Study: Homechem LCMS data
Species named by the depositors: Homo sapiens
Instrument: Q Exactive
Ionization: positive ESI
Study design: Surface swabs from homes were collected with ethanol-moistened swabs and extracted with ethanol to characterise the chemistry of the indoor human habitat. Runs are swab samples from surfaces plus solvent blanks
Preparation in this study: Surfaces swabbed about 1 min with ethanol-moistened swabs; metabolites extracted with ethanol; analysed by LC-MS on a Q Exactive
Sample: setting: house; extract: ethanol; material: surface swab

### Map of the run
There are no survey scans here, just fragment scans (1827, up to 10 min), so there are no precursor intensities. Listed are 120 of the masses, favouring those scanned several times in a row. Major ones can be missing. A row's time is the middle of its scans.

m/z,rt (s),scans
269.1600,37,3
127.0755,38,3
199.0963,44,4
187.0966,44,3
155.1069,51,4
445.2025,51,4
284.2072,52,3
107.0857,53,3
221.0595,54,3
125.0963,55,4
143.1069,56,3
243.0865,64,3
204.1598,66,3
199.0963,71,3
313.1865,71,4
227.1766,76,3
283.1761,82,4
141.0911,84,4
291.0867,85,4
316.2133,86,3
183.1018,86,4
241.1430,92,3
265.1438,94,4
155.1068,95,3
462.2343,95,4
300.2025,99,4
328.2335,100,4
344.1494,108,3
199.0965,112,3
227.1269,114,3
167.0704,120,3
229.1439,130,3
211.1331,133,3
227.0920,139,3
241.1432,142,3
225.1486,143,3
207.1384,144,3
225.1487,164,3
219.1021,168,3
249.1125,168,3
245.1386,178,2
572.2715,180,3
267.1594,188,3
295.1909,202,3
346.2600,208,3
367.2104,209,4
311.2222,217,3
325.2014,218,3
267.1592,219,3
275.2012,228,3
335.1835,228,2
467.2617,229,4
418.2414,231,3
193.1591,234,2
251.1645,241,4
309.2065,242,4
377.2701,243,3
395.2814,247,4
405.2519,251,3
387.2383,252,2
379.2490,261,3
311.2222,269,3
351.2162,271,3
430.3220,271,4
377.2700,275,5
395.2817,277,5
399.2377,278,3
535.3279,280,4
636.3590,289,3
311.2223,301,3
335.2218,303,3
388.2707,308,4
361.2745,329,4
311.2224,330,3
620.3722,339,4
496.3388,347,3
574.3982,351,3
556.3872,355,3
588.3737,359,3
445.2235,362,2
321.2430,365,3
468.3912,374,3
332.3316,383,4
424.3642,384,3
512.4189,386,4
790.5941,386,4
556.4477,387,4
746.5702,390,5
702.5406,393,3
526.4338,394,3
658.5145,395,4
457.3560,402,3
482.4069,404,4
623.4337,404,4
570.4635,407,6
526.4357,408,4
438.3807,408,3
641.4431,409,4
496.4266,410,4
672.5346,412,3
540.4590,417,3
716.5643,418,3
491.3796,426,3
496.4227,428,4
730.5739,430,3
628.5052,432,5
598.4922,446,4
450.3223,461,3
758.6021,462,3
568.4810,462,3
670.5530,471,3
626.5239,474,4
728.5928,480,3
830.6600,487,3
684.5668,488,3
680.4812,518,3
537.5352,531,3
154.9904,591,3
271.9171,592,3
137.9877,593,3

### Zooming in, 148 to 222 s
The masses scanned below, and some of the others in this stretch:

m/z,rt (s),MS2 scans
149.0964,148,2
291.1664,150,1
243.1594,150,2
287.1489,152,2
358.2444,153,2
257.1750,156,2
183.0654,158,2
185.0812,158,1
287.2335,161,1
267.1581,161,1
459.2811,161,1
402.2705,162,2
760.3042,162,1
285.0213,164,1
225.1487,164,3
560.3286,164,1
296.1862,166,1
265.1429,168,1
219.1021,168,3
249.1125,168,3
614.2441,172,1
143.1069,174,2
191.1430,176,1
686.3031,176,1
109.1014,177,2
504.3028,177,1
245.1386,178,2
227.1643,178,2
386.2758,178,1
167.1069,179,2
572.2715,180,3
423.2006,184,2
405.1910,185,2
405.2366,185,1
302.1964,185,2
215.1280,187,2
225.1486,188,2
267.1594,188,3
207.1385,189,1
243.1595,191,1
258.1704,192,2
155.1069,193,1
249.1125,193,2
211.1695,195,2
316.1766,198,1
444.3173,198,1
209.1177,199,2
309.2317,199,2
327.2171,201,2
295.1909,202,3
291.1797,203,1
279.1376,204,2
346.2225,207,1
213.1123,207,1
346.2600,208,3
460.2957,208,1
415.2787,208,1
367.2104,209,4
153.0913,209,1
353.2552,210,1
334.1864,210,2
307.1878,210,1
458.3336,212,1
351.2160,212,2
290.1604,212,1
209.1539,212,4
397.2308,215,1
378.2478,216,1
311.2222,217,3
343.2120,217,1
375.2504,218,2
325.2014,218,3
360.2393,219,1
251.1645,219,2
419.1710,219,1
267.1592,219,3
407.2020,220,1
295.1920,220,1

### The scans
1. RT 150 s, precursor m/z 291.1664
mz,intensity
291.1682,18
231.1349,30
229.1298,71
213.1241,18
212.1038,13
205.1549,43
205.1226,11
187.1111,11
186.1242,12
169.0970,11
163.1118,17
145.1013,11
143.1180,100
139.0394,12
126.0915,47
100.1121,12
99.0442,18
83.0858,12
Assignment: Tentative composition C11H23N4O5+. This spectrum alone may not be enough to confirm it.
Structure candidates for C11H22N4O5 [M+H]+, most likely first:
  28% glycylseryllysine, NCCCCC(NC(=O)C(CO)NC(=O)CN)C(=O)O
  72% not listed
Peaks:
  83.0858 = C6H11+
  99.0442 = C5H7O2+
  100.1121 = C6H14N+
  126.0915 = C7H12NO+
  139.0394 = C7H7O3+
  143.1180 = C7H15N2O+
  169.0970 = C8H13N2O2+
  186.1242 = C8H16N3O2+
  205.1549 = C9H21N2O3+ (loss of C2H2N2O2)
  212.1038 = C9H14N3O3+
  213.1241 = C10H17N2O3+ (loss of CH6N2O2)
  229.1298 = C9H17N4O3+ (loss of C2H6O2)
  231.1349 = C10H19N2O4+ (loss of CH4N2O)
  291.1682 = precursor

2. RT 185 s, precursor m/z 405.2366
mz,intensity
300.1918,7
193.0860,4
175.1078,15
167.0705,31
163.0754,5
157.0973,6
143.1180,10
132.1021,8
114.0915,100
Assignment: By mass alone: 157.0973 C7H13N2O2+, 143.1180 C7H15N2O+, 132.1021 C6H14NO2+, 114.0915 C6H12NO+. Formula: undetermined. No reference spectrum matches.

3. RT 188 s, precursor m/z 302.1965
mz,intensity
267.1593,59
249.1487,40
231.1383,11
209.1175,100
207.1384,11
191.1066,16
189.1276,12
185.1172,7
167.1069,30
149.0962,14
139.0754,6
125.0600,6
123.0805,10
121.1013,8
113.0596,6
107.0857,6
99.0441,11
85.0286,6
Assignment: Composition C15H28NO5+; not identified further.
Peaks:
  85.0286 = C4H5O2+
  99.0441 = C5H7O2+
  107.0857 = C8H11+
  113.0596 = C6H9O2+
  121.1013 = C9H13+
  123.0805 = C8H11O+
  125.0600 = C7H9O2+
  139.0754 = C8H11O2+
  149.0962 = C10H13O+
  167.1069 = C10H15O2+
  185.1172 = C10H17O3+
  189.1276 = C13H17O+
  191.1066 = C12H15O2+
  207.1384 = C13H19O2+
  209.1175 = C12H17O3+
  231.1383 = C15H19O2+
  249.1487 = C15H21O3+ (loss of 2 H2O + NH3)
  267.1593 = C15H23O4+ (loss of H2O + NH3)

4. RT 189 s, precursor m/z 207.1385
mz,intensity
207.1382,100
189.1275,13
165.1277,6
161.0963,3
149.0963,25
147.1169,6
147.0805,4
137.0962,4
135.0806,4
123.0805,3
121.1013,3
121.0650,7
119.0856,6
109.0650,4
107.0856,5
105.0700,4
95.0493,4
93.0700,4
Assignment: Composition C13H19O2+; not identified further.
Peaks:
  93.0700 = C7H9+
  95.0493 = C6H7O+
  105.0700 = C8H9+
  107.0856 = C8H11+
  109.0650 = C7H9O+ (loss of C6H10O)
  119.0856 = C9H11+ (loss of C4H8O2)
  121.0650 = C8H9O+ (loss of C5H10O)
  121.1013 = C9H13+ (loss of C4H6O2)
  123.0805 = C8H11O+ (loss of C5H8O)
  135.0806 = C9H11O+ (loss of C4H8O)
  137.0962 = C9H13O+ (loss of C4H6O)
  147.0805 = C10H11O+ (loss of C3H8O)
  147.1169 = C11H15+ (loss of C2H4O2)
  149.0963 = C10H13O+ (loss of C3H6O)
  161.0963 = C11H13O+ (loss of C2H6O)
  165.1277 = C11H17O+ (loss of C2H2O)
  189.1275 = C13H17O+ (loss of H2O)
  207.1382 = precursor

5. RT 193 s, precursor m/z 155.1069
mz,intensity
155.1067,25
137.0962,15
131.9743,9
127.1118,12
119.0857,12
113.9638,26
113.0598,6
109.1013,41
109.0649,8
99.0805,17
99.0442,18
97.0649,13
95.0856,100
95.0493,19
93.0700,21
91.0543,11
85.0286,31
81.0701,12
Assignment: Composition C9H15O2+; not identified further.
Peaks:
  81.0701 = C6H9+ (loss of C3H6O2)
  85.0286 = C4H5O2+ (loss of C5H10)
  91.0543 = C7H7+
  93.0700 = C7H9+ (loss of C2H6O2)
  95.0493 = C6H7O+ (loss of C3H8O)
  95.0856 = C7H11+ (loss of C2H4O2)
  97.0649 = C6H9O+ (loss of C3H6O)
  99.0442 = C5H7O2+ (loss of C4H8)
  99.0805 = C6H11O+ (loss of C3H4O)
  109.0649 = C7H9O+ (loss of C2H6O)
  109.1013 = C8H13+ (loss of CH2O2)
  113.0598 = C6H9O2+ (loss of C3H6)
  119.0857 = C9H11+ (loss of 2 H2O)
  127.1118 = C8H15O+ (loss of CO)
  137.0962 = C9H13O+ (loss of H2O)
  155.1067 = precursor

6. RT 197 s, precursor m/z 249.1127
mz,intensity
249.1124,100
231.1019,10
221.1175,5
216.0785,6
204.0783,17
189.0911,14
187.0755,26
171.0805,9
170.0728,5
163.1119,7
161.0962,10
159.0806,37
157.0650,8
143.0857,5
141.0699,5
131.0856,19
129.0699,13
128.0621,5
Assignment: Composition C14H17O4+; not identified further.
Peaks:
  128.0621 = C10H8+•
  129.0699 = C10H9+
  131.0856 = C10H11+
  141.0699 = C11H9+
  143.0857 = C11H11+
  157.0650 = C11H9O+ (loss of C3H8O3)
  159.0806 = C11H11O+ (loss of C3H6O3)
  161.0962 = C11H13O+ (loss of C3H4O3)
  163.1119 = C11H15O+ (loss of C3H2O3)
  170.0728 = C12H10O+•
  171.0805 = C12H11O+ (loss of C2H6O3)
  187.0755 = C12H11O2+ (loss of C2H6O2)
  189.0911 = C12H13O2+ (loss of C2H4O2)
  204.0783 = C12H12O3+•
  216.0785 = C13H12O3+•
  221.1175 = C13H17O3+ (loss of CO)
  231.1019 = C14H15O3+ (loss of H2O)
  249.1124 = precursor

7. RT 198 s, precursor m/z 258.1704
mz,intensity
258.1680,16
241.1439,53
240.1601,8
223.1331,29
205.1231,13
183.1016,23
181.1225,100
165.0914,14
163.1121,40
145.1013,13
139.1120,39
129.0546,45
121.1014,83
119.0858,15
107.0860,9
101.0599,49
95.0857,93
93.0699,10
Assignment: Composition C13H24NO4+; not identified further.
Peaks:
  93.0699 = C7H9+
  95.0857 = C7H11+
  101.0599 = C5H9O2+
  107.0860 = C8H11+
  119.0858 = C9H11+
  121.1014 = C9H13+
  129.0546 = C6H9O3+
  139.1120 = C9H15O+
  145.1013 = C11H13+
  163.1121 = C11H15O+
  165.0914 = C10H13O2+
  181.1225 = C11H17O2+ (loss of C2H7NO2)
  183.1016 = C10H15O3+ (loss of C3H9NO)
  205.1231 = C13H17O2+ (loss of 2 H2O + NH3)
  223.1331 = C13H19O3+ (loss of H2O + NH3)
  240.1601 = C13H22NO3+ (loss of H2O)
  241.1439 = C13H21O4+ (loss of NH3)
  258.1680 = precursor

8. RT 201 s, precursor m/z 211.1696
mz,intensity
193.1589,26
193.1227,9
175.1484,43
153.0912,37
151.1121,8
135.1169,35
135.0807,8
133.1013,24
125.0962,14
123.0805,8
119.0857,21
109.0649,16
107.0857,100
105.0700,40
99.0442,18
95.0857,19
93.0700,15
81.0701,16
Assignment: Likely formula C13H22O2 ([M+H]+, ion C13H23O2+).
Structure candidates for C13H22O2 [M+H]+, most likely first:
  9% CC(=O)CCC=C(C)CCC(=O)C(C)C (in silico)
  7% C=C1CCC(O)C(C)(C)C1CCC(C)=O
  4% 4-(4-hydroxy-2,6,6-trimethylcyclohexen-1-yl)butan-2-one, CC(=O)CCC1=C(C)CC(O)CC1(C)C
  80% not listed
Peaks:
  81.0701 = C6H9+
  93.0700 = C7H9+
  95.0857 = C7H11+
  99.0442 = C5H7O2+
  105.0700 = C8H9+
  107.0857 = C8H11+
  109.0649 = C7H9O+
  123.0805 = C8H11O+ (loss of C5H12O)
  133.1013 = C10H13+
  135.1169 = C10H15+ (loss of C3H8O2)
  151.1121 = C10H15O+ (loss of C3H8O)
  153.0912 = C9H13O2+ (loss of C4H10)
  175.1484 = C13H19+ (loss of 2 H2O)
  193.1589 = C13H21O+ (loss of H2O)

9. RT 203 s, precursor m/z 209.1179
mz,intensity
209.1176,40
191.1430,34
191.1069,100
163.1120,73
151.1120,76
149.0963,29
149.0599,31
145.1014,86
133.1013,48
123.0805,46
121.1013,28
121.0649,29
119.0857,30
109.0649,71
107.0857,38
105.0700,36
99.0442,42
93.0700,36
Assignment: Composition C12H17O3+; not identified further.
Peaks:
  93.0700 = C7H9+
  99.0442 = C5H7O2+
  105.0700 = C8H9+
  107.0857 = C8H11+
  109.0649 = C7H9O+
  119.0857 = C9H11+ (loss of C3H6O3)
  121.0649 = C8H9O+ (loss of C4H8O2)
  121.1013 = C9H13+ (loss of C3H4O3)
  123.0805 = C8H11O+ (loss of C4H6O2)
  133.1013 = C10H13+ (loss of C2H4O3)
  145.1014 = C11H13+ (loss of CH2O2 + H2O)
  149.0599 = C9H9O2+ (loss of C3H8O)
  149.0963 = C10H13O+ (loss of C2H4O2)
  151.1120 = C10H15O+ (loss of C2H2O2)
  163.1120 = C11H15O+ (loss of CH2O2)
  191.1069 = C12H15O2+ (loss of H2O)
  209.1176 = precursor

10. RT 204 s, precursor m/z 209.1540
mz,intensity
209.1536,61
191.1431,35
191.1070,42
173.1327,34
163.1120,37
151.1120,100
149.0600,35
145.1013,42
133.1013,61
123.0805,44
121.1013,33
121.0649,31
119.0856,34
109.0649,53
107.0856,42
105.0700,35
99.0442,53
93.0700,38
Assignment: Composition C13H21O2+; not identified further.
Peaks:
  93.0700 = C7H9+
  99.0442 = C5H7O2+
  105.0700 = C8H9+
  107.0856 = C8H11+
  109.0649 = C7H9O+
  119.0856 = C9H11+ (loss of C4H10O2)
  121.0649 = C8H9O+ (loss of C5H12O)
  121.1013 = C9H13+ (loss of C4H8O2)
  123.0805 = C8H11O+ (loss of C5H10O)
  133.1013 = C10H13+ (loss of C3H8O2)
  145.1013 = C11H13+
  151.1120 = C10H15O+ (loss of C3H6O)
  163.1120 = C11H15O+ (loss of C2H6O)
  173.1327 = C13H17+ (loss of 2 H2O)
  191.1431 = C13H19O+ (loss of H2O)
  209.1536 = precursor

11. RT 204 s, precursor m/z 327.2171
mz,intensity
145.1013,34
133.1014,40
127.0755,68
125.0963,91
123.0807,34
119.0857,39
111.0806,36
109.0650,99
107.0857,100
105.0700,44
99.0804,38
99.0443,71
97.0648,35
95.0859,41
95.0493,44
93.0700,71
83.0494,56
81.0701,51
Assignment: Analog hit: FA 18:3;O2 | [M+H-H2O]+ | delta +34.0055 | +H2O2. 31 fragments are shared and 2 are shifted. Ion formula C18H31O5+. The formula is firmer than the structure.
Peaks:
  81.0701 = C6H9+
  83.0494 = C5H7O+
  93.0700 = C7H9+
  95.0493 = C6H7O+
  95.0859 = C7H11+
  97.0648 = C6H9O+
  105.0700 = C8H9+
  107.0857 = C8H11+
  109.0650 = C7H9O+
  111.0806 = C7H11O+
  119.0857 = C9H11+
  123.0807 = C8H11O+
  127.0755 = C7H11O2+
  133.1014 = C10H13+
  145.1013 = C11H13+

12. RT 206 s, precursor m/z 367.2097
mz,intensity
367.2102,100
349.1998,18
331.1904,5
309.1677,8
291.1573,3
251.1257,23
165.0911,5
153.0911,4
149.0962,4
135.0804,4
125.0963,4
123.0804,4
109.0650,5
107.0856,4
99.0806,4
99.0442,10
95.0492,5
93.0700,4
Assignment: Probably not a sample metabolite as such: magnesium adduct ion, MgC16H36O5Cl+.

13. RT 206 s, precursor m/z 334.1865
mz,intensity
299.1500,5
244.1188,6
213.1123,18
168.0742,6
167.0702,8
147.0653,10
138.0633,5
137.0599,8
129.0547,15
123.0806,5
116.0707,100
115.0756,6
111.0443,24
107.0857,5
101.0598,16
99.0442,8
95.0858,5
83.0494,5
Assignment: Tentative composition C15H28NO7+.
Peaks:
  83.0494 = C5H7O+
  95.0858 = C7H11+
  99.0442 = C5H7O2+
  101.0598 = C5H9O2+
  107.0857 = C8H11+
  111.0443 = C6H7O2+
  115.0756 = C6H11O2+
  123.0806 = C8H11O+
  129.0547 = C6H9O3+
  137.0599 = C8H9O2+
  147.0653 = C6H11O4+
  167.0702 = C9H11O3+
  213.1123 = C11H17O4+
  244.1188 = C11H18NO5+ (loss of C4H10O2)
  299.1500 = C15H23O6+ (loss of H2O + NH3)

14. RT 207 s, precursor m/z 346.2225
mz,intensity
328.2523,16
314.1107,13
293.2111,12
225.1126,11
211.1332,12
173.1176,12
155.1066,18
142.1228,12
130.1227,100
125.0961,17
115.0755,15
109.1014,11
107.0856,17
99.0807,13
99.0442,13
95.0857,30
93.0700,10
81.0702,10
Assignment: Tentative composition C17H32NO6+. This scan alone may not settle the call.
Peaks:
  81.0702 = C6H9+
  93.0700 = C7H9+
  95.0857 = C7H11+
  99.0442 = C5H7O2+
  99.0807 = C6H11O+
  107.0856 = C8H11+
  109.1014 = C8H13+
  115.0755 = C6H11O2+
  155.1066 = C9H15O2+
  173.1176 = C9H17O3+
  211.1332 = C12H19O3+

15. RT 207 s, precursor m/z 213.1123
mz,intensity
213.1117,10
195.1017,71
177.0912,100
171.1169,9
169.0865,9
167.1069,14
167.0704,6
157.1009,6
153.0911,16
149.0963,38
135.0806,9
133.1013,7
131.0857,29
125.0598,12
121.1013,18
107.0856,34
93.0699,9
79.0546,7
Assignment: Composition C11H17O4+; not identified further.
Peaks:
  79.0546 = C6H7+
  93.0699 = C7H9+
  107.0856 = C8H11+
  121.1013 = C9H13+ (loss of C2H4O4)
  125.0598 = C7H9O2+ (loss of C4H8O2)
  131.0857 = C10H11+
  133.1013 = C10H13+ (loss of CH4O4)
  135.0806 = C9H11O+ (loss of C2H6O3)
  149.0963 = C10H13O+ (loss of CH2O2 + H2O)
  153.0911 = C9H13O2+ (loss of C2H4O2)
  167.0704 = C9H11O3+ (loss of C2H6O)
  167.1069 = C10H15O2+ (loss of CH2O2)
  169.0865 = C9H13O3+ (loss of C2H4O)
  177.0912 = C11H13O2+ (loss of 2 H2O)
  195.1017 = C11H15O3+ (loss of H2O)
  213.1117 = precursor

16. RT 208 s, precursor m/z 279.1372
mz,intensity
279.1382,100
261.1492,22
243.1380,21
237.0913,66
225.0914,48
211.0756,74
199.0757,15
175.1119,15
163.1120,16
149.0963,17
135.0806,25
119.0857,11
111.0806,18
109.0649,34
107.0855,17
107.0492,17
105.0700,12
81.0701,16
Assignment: Tentative composition C19H19O2+.
Structure candidates, most likely first:
  5% Oc1ccc2cc1Oc1ccc(cc1)CCC(O)CCC=C2 as [M+H-H2O]+ (in silico)
  4% Oc1ccc2cc1Oc1ccc(cc1)CCC=CC=CC2 as [M+H]+
  3% Oc1ccc2cc1Oc1ccc(cc1)CCC=CC(O)CC2 as [M+H-H2O]+
  88% not listed
Peaks:
  81.0701 = C6H9+
  105.0700 = C8H9+
  107.0492 = C7H7O+
  107.0855 = C8H11+
  109.0649 = C7H9O+
  111.0806 = C7H11O+
  119.0857 = C9H11+
  135.0806 = C9H11O+
  149.0963 = C10H13O+
  163.1120 = C11H15O+
  175.1119 = C12H15O+
  199.0757 = C13H11O2+ (loss of C6H8)
  211.0756 = C14H11O2+ (loss of C5H8)
  225.0914 = C15H13O2+ (loss of C4H6)
  237.0913 = C16H13O2+ (loss of C3H6)
  279.1382 = precursor

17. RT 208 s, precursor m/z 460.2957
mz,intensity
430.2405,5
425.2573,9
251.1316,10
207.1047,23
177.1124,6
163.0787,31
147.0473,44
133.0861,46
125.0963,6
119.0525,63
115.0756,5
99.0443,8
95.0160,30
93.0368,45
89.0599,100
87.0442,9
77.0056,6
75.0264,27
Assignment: By mass alone: 133.0861 C6H13O3+, 115.0756 C6H11O2+, 99.0443 C5H7O2+, 89.0599 C4H9O2+, 87.0442 C4H7O2+. Formula: undetermined. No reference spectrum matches.

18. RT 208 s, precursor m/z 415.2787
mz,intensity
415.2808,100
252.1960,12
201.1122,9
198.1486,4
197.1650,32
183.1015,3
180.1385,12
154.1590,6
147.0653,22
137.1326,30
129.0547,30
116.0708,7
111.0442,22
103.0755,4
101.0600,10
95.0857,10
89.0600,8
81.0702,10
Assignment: By mass alone: 154.1590 C10H20N+, 137.1326 C10H17+, 129.0547 C6H9O3+, 116.0708 C5H10NO2+, 111.0442 C6H7O2+, 103.0755 C5H11O2+, 101.0600 C5H9O2+, 95.0857 C7H11+, 89.0600 C4H9O2+, 81.0702 C6H9+. Formula: undetermined. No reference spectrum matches.

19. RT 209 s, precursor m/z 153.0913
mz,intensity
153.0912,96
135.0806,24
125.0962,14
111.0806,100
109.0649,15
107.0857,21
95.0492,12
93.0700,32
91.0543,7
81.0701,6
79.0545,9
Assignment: Composition C9H13O2+; not identified further.
Peaks:
  79.0545 = C6H7+ (loss of C3H6O2)
  81.0701 = C6H9+ (loss of C3H4O2)
  91.0543 = C7H7+ (loss of C2H6O2)
  93.0700 = C7H9+ (loss of C2H4O2)
  95.0492 = C6H7O+ (loss of C3H6O)
  107.0857 = C8H11+ (loss of CH2O2)
  109.0649 = C7H9O+ (loss of C2H4O)
  111.0806 = C7H11O+ (loss of C2H2O)
  135.0806 = C9H11O+ (loss of H2O)
  153.0912 = precursor

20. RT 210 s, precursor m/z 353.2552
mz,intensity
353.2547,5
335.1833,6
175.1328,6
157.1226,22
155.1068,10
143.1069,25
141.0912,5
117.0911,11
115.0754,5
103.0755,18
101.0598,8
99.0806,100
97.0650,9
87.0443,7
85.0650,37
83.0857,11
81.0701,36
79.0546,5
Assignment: Likely formula C17H36O7 ([M+H]+, ion C17H37O7+). This scan alone may not settle the call.
Structure candidates for C17H36O7 [M+H]+, most likely first:
  5% CC(O)COC(C)COC(C)COC(C)COC(C)COCCO (in silico)
  5% CC(CO)OCC(C)OCC(C)OCC(C)OCC(C)OCCO (in silico)
  90% not listed
Peaks:
  79.0546 = C6H7+
  81.0701 = C6H9+
  83.0857 = C6H11+
  85.0650 = C5H9O+
  87.0443 = C4H7O2+
  97.0650 = C6H9O+
  99.0806 = C6H11O+
  101.0598 = C5H9O2+
  103.0755 = C5H11O2+
  115.0754 = C6H11O2+
  117.0911 = C6H13O2+
  141.0912 = C8H13O2+
  143.1069 = C8H15O2+
  155.1068 = C9H15O2+
  157.1226 = C9H17O2+
  175.1328 = C9H19O3+
  353.2547 = precursor

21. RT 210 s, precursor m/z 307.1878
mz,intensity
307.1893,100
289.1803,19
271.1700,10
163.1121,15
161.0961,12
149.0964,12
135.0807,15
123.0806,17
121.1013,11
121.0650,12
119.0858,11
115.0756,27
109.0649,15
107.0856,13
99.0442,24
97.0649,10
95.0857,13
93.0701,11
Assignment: Tentative composition C16H28NaO4+. This spectrum alone may not be enough to confirm it.
Peaks:
  93.0701 = C7H9+
  95.0857 = C7H11+
  97.0649 = C6H9O+
  99.0442 = C5H7O2+
  107.0856 = C8H11+
  109.0649 = C7H9O+
  115.0756 = C6H11O2+
  119.0858 = C9H11+
  121.0650 = C8H9O+
  121.1013 = C9H13+
  123.0806 = C8H11O+
  135.0807 = C9H11O+
  149.0964 = C10H13O+
  161.0961 = C11H13O+
  163.1121 = C11H15O+
  307.1893 = precursor

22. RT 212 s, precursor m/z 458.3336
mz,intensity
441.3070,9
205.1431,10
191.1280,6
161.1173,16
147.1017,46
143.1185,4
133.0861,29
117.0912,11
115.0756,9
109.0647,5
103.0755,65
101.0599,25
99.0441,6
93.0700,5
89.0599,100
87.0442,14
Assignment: Likely formula C21H44O9 ([M+NH4]+, ion C21H48NO9+). Class: Organooxygen compounds.
Peaks:
  87.0442 = C4H7O2+
  89.0599 = C4H9O2+
  93.0700 = C7H9+
  99.0441 = C5H7O2+
  101.0599 = C5H9O2+
  103.0755 = C5H11O2+
  109.0647 = C7H9O+
  115.0756 = C6H11O2+
  117.0912 = C6H13O2+
  133.0861 = C6H13O3+
  147.1017 = C7H15O3+
  161.1173 = C8H17O3+
  191.1280 = C9H19O4+
  205.1431 = C10H21O4+
  441.3070 = C21H45O9+ (loss of NH3)

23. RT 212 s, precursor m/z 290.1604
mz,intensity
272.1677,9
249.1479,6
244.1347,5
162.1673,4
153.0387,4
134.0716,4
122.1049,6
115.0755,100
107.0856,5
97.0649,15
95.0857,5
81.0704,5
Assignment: Composition C13H24NO6+; not identified further. This scan alone may not settle the call.
Peaks:
  81.0704 = C6H9+
  95.0857 = C7H11+
  97.0649 = C6H9O+
  107.0856 = C8H11+
  115.0755 = C6H11O2+
  153.0387 = C4H9O6+

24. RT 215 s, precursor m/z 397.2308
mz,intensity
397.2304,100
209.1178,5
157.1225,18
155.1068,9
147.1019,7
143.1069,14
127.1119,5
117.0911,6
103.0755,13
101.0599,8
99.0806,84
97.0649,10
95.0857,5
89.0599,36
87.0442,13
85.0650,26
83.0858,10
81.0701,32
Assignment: Likely formula C18H34N2O6 ([M+Na]+, ion C18H34N2NaO6+). This ion alone may not settle the call.
Peaks:
  81.0701 = C6H9+
  83.0858 = C6H11+
  85.0650 = C5H9O+
  87.0442 = C4H7O2+
  89.0599 = C4H9O2+
  95.0857 = C7H11+
  97.0649 = C6H9O+
  99.0806 = C6H11O+
  101.0599 = C5H9O2+
  103.0755 = C5H11O2+
  117.0911 = C6H13O2+
  127.1119 = C8H15O+
  143.1069 = C8H15O2+
  147.1019 = C7H15O3+
  155.1068 = C9H15O2+
  157.1225 = C9H17O2+
  209.1178 = C12H17O3+
  397.2304 = precursor

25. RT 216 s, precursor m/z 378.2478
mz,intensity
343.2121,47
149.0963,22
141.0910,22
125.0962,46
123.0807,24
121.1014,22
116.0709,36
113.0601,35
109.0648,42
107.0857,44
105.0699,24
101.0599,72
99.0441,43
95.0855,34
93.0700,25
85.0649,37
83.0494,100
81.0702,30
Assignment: Tentative composition C18H36NO7+.
Peaks:
  81.0702 = C6H9+
  83.0494 = C5H7O+
  85.0649 = C5H9O+
  93.0700 = C7H9+
  95.0855 = C7H11+
  99.0441 = C5H7O2+
  101.0599 = C5H9O2+
  105.0699 = C8H9+
  107.0857 = C8H11+
  109.0648 = C7H9O+
  113.0601 = C6H9O2+
  121.1014 = C9H13+
  123.0807 = C8H11O+
  141.0910 = C8H13O2+
  149.0963 = C10H13O+
  343.2121 = C18H31O6+ (loss of H2O + NH3)

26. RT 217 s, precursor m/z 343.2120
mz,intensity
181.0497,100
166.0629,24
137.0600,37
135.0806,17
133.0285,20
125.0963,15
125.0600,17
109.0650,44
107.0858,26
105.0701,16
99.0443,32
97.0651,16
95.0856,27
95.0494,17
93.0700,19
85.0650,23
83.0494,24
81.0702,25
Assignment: Tentative composition C18H31O6+.
Peaks:
  81.0702 = C6H9+
  83.0494 = C5H7O+
  85.0650 = C5H9O+
  93.0700 = C7H9+
  95.0494 = C6H7O+
  95.0856 = C7H11+
  97.0651 = C6H9O+
  99.0443 = C5H7O2+
  105.0701 = C8H9+
  107.0858 = C8H11+
  109.0650 = C7H9O+
  125.0600 = C7H9O2+
  133.0285 = C8H5O2+
  135.0806 = C9H11O+
  137.0600 = C8H9O2+
  166.0629 = C9H10O3+•
  181.0497 = C9H9O4+

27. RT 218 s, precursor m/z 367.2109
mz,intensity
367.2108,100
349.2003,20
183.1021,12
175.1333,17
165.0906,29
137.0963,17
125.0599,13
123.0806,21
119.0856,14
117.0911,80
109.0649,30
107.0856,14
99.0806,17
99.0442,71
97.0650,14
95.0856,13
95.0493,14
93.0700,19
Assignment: Tentative composition C20H31O6+. This scan alone may not settle the call.
Peaks:
  93.0700 = C7H9+
  95.0493 = C6H7O+
  95.0856 = C7H11+
  97.0650 = C6H9O+
  99.0442 = C5H7O2+
  99.0806 = C6H11O+
  107.0856 = C8H11+
  109.0649 = C7H9O+
  117.0911 = C6H13O2+
  119.0856 = C9H11+
  123.0806 = C8H11O+
  125.0599 = C7H9O2+
  137.0963 = C9H13O+
  165.0906 = C10H13O2+
  175.1333 = C9H19O3+
  183.1021 = C10H15O3+
  349.2003 = C20H29O5+ (loss of H2O)
  367.2108 = precursor

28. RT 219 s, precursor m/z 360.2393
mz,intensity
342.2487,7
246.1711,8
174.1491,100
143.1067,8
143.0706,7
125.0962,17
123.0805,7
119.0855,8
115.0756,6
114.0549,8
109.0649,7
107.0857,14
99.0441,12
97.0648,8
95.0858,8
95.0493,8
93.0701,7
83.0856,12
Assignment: Composition C18H34NO6+; not identified further. This scan alone may not settle the call.
Peaks:
  83.0856 = C6H11+
  93.0701 = C7H9+
  95.0493 = C6H7O+
  95.0858 = C7H11+
  97.0648 = C6H9O+
  99.0441 = C5H7O2+
  107.0857 = C8H11+
  109.0649 = C7H9O+
  115.0756 = C6H11O2+
  119.0855 = C9H11+
  123.0805 = C8H11O+
  143.0706 = C7H11O3+
  143.1067 = C8H15O2+
  174.1491 = C9H20NO2+
  246.1711 = C12H24NO4+

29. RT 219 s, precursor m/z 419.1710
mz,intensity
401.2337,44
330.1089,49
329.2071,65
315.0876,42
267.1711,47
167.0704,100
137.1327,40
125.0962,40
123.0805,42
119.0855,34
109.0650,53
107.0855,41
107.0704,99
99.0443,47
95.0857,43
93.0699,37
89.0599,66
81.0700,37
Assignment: [M+H]+ of C22H26O8; probably syringaresinol, COc1cc(C2OCC3C(c4cc(OC)c(O)c(OC)c4)OCC23)cc(OC)c1O or a near isomer.
Structure candidates for C22H26O8 [M+H]+, most likely first:
  31% syringaresinol, COc1cc(C2OCC3C(c4cc(OC)c(O)c(OC)c4)OCC23)cc(OC)c1O
  69% not listed
Peaks:
  81.0700 = C6H9+
  89.0599 = C4H9O2+
  93.0699 = C7H9+
  95.0857 = C7H11+
  99.0443 = C5H7O2+
  107.0704 = C4H11O3+
  107.0855 = C8H11+
  109.0650 = C7H9O+
  119.0855 = C9H11+
  123.0805 = C8H11O+
  137.1327 = C10H17+
  167.0704 = C9H11O3+
  315.0876 = C17H15O6+
  330.1089 = C18H18O6+•

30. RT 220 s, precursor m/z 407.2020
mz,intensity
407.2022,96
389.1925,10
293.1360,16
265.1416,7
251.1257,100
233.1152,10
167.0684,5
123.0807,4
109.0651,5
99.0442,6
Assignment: By mass alone: 99.0442 C5H7O2+. Formula: undetermined. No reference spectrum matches.

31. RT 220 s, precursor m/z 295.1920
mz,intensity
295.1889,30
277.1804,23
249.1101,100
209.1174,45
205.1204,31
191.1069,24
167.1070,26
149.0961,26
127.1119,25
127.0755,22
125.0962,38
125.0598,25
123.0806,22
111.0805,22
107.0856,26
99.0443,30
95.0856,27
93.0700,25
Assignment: Composition C17H27O4+; not identified further.
Peaks:
  93.0700 = C7H9+
  95.0856 = C7H11+
  99.0443 = C5H7O2+
  107.0856 = C8H11+
  111.0805 = C7H11O+
  123.0806 = C8H11O+
  125.0598 = C7H9O2+
  127.0755 = C7H11O2+
  127.1119 = C8H15O+
  149.0961 = C10H13O+
  167.1070 = C10H15O2+
  191.1069 = C12H15O2+
  209.1174 = C12H17O3+ (loss of C5H10O)
  277.1804 = C17H25O3+ (loss of H2O)
  295.1889 = precursor

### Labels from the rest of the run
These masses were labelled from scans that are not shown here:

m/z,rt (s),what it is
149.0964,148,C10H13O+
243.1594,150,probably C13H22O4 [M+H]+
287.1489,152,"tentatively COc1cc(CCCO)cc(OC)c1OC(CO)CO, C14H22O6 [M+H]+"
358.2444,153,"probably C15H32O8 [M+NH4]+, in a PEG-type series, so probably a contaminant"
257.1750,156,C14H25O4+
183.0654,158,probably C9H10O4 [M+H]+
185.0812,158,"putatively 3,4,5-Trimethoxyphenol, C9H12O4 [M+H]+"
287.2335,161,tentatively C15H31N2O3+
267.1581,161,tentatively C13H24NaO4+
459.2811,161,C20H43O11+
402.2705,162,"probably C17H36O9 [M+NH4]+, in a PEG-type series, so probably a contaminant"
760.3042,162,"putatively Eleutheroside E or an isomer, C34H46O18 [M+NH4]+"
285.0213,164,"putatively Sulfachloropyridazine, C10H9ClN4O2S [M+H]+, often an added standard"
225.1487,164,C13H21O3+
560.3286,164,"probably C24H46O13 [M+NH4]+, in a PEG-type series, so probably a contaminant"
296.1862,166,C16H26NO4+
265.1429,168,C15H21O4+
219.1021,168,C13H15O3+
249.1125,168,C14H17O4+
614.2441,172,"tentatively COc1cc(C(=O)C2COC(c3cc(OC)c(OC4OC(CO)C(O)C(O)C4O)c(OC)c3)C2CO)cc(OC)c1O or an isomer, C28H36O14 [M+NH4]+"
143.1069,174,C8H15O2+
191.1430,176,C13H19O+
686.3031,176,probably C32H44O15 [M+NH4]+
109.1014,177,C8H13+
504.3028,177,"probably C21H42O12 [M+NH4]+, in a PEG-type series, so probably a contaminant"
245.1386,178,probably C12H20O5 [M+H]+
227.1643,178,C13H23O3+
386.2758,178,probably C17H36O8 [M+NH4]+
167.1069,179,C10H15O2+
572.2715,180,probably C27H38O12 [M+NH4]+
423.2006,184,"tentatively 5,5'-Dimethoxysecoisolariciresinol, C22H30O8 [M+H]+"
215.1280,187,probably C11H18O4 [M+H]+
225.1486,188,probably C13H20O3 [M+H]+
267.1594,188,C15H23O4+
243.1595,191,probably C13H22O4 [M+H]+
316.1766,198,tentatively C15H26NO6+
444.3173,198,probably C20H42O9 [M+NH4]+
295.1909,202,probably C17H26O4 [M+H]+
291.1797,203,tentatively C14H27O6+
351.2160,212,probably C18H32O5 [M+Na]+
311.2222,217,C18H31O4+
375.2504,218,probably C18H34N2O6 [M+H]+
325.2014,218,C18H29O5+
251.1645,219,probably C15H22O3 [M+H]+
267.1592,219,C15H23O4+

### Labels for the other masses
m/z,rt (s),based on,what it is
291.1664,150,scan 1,tentatively C11H23N4O5+
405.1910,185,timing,"probably [M+H-H2O]+ of the molecule that gives 423.2006 (tentatively 5,5'-Dimethoxysecoisolariciresinol)"
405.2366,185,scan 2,unlabelled
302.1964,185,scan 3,C15H28NO5+
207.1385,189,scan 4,C13H19O2+
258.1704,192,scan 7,C13H24NO4+
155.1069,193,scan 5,C9H15O2+
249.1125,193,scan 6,C14H17O4+
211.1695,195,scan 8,probably C13H22O2 [M+H]+
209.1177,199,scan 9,C12H17O3+
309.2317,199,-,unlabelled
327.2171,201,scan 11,C18H31O5+
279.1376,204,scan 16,tentatively C19H19O2+
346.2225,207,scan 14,tentatively C17H32NO6+
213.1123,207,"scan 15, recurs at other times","C11H17O4+ (perhaps background, or a peak's tail)"
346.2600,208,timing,probably [M+NH4]+ of the molecule that gives 351.2160 (C18H32O5)
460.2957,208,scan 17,unlabelled
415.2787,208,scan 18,unlabelled
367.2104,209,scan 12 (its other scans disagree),probably a magnesium adduct ion
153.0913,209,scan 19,C9H13O2+
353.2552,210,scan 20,probably C17H36O7 [M+H]+
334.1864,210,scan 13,tentatively C15H28NO7+
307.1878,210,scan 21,tentatively C16H28NaO4+
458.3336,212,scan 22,probably C21H44O9 [M+NH4]+
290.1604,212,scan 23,probably C13H24NO6+
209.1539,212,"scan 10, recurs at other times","C13H21O2+ (perhaps background, or a peak's tail)"
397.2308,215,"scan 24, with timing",probably [M+Na]+ of the molecule that gives 375.2504 (C18H34N2O6)
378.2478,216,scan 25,tentatively C18H36NO7+
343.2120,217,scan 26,tentatively C18H31O6+
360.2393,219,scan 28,probably C18H34NO6+
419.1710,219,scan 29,"likely syringaresinol or an isomer, C22H26O8 [M+H]+"
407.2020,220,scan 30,unlabelled
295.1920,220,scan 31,C17H27O4+

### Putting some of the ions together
- At 184 s, 2 masses probably come from one molecule, tentatively 5,5'-Dimethoxysecoisolariciresinol (C22H30O8): 423.2006 [M+H]+ and 405.1910 [M+H-H2O]+.
- At 212 s, 2 masses probably come from one molecule, C18H32O5: 351.2160 [M+Na]+ and 346.2600 [M+NH4]+.
- At 218 s, 2 masses probably come from one molecule, C18H34N2O6: 375.2504 [M+H]+ and 397.2308 [M+Na]+.